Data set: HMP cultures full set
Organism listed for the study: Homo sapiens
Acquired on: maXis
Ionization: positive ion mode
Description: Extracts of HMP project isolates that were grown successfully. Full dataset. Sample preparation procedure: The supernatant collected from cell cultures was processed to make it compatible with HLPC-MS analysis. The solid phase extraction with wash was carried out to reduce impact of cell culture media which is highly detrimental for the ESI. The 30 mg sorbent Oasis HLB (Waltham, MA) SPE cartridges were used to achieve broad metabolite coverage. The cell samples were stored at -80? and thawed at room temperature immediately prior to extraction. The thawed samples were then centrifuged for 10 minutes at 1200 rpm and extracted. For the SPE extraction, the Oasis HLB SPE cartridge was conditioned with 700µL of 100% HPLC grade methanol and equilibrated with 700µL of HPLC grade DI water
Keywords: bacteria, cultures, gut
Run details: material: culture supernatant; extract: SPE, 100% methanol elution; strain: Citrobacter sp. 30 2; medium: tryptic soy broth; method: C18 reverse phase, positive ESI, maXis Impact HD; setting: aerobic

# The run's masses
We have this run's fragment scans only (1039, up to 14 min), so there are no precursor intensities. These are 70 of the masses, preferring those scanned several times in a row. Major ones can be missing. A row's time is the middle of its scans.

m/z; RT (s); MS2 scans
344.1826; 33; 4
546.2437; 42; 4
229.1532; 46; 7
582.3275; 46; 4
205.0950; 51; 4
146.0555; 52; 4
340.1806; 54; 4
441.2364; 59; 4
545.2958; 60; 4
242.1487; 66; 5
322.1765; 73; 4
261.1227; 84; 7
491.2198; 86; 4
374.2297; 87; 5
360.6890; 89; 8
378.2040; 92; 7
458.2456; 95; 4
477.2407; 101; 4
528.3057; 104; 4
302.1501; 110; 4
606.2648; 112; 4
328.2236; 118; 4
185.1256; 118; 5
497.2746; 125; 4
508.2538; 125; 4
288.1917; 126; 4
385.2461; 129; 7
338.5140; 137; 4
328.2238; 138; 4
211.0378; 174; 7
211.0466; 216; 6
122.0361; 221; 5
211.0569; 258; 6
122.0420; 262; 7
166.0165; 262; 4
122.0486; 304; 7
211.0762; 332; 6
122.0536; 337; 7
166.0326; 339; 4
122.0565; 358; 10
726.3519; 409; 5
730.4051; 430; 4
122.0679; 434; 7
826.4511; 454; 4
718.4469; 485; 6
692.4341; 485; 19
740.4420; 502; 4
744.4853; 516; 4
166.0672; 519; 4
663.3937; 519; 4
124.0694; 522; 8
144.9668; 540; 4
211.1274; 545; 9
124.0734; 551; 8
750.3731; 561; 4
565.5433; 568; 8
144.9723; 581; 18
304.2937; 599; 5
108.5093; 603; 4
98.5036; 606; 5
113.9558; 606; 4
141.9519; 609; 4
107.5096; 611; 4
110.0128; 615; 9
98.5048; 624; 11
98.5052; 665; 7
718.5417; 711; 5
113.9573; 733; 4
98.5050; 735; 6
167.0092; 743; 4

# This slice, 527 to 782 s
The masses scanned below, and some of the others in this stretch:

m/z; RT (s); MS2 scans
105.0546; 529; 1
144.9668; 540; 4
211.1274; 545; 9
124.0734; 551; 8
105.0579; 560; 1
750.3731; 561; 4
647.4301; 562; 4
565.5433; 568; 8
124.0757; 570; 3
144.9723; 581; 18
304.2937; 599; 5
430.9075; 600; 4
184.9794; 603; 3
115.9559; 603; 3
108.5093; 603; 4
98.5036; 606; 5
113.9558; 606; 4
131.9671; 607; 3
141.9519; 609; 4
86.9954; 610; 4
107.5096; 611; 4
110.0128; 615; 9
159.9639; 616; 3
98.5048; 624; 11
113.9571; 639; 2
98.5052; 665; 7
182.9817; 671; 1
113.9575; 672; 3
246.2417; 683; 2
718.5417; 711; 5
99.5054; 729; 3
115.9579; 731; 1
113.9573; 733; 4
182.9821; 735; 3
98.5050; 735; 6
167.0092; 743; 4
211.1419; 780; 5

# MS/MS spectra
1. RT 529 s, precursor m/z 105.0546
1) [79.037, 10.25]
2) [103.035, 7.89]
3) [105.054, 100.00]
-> Best ion formula, uncertain: C4H9O3+. Possibly formed in the source.

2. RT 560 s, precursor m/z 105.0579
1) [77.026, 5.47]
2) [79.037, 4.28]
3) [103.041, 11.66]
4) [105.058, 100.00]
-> Best ion formula, uncertain: C3H10N2P+.

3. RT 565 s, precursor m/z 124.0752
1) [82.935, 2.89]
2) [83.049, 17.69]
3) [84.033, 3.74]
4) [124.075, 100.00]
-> Composition C7H10NO+; not identified further.
Peak formulas, by exact mass:
- 83.049: C5H7O+ (loss of C2H3N)
- 124.075: precursor

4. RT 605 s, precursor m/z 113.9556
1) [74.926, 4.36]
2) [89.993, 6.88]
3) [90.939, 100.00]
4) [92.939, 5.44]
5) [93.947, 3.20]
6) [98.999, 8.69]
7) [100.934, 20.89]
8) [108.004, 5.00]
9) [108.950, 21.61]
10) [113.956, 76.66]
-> Reads as inorganic or metal-containing ion.

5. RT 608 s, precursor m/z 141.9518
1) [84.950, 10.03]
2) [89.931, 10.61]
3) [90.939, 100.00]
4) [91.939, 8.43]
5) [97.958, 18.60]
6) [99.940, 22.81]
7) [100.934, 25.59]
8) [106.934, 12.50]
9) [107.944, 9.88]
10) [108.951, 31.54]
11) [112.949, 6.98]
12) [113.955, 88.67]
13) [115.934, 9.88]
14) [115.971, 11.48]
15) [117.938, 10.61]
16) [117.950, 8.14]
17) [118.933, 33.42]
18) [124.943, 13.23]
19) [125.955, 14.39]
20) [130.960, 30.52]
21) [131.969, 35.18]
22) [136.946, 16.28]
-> Reads as inorganic or metal-containing ion.

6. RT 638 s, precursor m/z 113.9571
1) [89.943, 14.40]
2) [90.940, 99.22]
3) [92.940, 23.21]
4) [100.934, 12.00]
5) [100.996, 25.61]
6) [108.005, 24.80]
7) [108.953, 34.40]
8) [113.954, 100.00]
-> Reads as inorganic or metal-containing ion. A better scan would help confirm this.

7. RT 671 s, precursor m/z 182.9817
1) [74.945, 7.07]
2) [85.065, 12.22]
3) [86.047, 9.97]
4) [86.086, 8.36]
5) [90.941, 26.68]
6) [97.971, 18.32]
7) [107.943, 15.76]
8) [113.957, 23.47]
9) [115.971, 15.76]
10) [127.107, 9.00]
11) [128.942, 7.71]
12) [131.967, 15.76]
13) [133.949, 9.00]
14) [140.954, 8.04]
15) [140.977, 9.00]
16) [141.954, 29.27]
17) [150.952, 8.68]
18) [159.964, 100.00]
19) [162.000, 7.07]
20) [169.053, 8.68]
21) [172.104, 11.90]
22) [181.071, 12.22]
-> Reads as inorganic or metal-containing ion. A better scan would help confirm this.

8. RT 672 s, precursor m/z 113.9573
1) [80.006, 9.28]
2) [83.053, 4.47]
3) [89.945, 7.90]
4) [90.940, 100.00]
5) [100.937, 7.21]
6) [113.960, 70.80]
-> Reads as inorganic or metal-containing ion. A better scan would help confirm this.

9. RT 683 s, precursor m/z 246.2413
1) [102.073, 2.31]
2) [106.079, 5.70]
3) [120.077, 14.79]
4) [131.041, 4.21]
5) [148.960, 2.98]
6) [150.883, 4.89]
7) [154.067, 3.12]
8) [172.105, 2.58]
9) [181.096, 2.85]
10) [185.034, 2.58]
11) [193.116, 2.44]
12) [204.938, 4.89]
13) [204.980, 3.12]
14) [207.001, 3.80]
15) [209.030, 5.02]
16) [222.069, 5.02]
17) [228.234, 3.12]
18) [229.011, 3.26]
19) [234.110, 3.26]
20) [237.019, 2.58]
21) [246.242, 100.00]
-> Composition C14H32NO2+; not identified further. A better scan would help confirm this.

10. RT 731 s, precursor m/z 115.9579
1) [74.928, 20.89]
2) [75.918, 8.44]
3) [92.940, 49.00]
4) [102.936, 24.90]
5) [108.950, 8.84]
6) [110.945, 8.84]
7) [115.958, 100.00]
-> Reads as inorganic or metal-containing ion.

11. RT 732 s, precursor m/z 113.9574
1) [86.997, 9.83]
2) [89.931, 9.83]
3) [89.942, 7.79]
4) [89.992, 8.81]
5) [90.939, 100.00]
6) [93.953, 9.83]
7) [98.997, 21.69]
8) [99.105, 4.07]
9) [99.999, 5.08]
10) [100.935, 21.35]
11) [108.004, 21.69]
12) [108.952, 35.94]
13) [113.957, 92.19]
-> Reads as inorganic or metal-containing ion.

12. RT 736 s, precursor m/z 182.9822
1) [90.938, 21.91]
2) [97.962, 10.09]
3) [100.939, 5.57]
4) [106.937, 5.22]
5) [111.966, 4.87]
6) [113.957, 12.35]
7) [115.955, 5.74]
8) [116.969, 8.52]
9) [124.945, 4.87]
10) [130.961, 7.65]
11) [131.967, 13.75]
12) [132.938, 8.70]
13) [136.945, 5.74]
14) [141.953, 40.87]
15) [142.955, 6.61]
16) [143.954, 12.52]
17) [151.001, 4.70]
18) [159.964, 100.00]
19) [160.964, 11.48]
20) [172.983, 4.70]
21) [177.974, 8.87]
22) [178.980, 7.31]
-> Reads as inorganic or metal-containing ion.

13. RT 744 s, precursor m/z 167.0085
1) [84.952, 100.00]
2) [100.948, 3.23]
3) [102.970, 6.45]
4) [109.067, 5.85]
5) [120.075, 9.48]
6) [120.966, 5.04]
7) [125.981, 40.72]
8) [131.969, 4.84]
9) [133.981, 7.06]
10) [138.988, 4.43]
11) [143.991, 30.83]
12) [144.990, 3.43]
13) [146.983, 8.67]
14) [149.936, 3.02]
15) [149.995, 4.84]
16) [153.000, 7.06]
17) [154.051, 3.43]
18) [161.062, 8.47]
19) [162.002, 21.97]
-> Reads as inorganic or metal-containing ion.

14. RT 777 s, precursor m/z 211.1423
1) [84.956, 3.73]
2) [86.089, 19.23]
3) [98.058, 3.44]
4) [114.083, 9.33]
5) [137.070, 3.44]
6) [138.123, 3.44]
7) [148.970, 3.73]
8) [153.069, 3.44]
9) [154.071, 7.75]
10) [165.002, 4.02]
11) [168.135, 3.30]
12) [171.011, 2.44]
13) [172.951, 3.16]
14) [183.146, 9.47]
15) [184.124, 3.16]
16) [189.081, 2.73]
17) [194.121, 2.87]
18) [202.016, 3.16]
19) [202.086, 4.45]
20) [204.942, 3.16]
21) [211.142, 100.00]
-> Best ion formula, uncertain: C11H19N2O2+. A better scan would help confirm this.

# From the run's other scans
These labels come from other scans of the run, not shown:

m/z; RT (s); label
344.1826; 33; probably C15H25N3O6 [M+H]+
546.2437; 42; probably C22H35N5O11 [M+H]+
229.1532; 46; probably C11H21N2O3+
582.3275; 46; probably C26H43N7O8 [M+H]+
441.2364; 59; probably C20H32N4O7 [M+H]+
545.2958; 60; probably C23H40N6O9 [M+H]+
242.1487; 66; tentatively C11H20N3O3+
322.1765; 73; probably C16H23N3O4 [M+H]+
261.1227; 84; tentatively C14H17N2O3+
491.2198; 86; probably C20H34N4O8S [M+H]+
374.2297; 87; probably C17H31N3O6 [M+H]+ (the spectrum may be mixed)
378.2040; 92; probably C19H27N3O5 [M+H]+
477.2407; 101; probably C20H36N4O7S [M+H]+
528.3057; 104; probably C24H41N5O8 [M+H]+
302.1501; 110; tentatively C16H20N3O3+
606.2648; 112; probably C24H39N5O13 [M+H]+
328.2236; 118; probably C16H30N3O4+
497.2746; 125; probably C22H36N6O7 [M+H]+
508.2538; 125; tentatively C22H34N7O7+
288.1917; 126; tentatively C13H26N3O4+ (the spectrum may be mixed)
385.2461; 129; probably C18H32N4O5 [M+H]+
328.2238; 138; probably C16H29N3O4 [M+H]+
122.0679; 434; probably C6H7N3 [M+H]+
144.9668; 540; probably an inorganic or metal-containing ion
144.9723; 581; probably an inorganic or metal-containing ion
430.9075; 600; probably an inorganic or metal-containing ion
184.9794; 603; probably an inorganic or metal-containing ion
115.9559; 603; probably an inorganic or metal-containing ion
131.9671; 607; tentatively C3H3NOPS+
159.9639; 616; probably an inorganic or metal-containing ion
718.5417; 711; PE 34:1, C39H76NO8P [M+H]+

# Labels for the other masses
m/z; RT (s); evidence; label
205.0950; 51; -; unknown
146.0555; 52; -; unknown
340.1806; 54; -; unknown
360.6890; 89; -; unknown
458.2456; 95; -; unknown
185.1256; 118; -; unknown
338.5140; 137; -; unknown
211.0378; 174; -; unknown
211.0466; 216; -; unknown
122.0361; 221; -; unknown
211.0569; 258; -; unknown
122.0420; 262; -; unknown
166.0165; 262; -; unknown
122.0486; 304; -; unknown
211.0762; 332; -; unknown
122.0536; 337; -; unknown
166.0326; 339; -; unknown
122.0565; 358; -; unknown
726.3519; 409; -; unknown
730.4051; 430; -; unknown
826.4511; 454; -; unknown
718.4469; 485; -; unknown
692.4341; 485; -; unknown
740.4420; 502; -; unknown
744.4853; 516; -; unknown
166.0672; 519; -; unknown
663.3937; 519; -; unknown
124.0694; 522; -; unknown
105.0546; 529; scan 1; tentatively C4H9O3+
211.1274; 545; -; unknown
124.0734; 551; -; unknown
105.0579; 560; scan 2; tentatively C3H10N2P+
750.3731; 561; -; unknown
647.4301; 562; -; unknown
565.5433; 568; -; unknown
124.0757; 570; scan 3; C7H10NO+
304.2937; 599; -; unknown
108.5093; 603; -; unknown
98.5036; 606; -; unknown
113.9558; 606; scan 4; probably an inorganic or metal-containing ion
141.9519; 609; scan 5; probably an inorganic or metal-containing ion
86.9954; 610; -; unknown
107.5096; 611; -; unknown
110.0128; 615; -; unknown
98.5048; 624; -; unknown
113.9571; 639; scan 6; probably an inorganic or metal-containing ion
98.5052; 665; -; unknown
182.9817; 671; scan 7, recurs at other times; probably an inorganic or metal-containing ion (perhaps background, or a peak's tail)
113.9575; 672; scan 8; probably an inorganic or metal-containing ion
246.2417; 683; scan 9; probably C14H32NO2+
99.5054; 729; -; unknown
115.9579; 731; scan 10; probably an inorganic or metal-containing ion
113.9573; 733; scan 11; probably an inorganic or metal-containing ion
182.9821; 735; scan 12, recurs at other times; probably an inorganic or metal-containing ion (perhaps background, or a peak's tail)
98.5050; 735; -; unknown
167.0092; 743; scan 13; probably an inorganic or metal-containing ion
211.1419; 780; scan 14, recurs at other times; tentatively C11H19N2O2+ (perhaps background, or a peak's tail)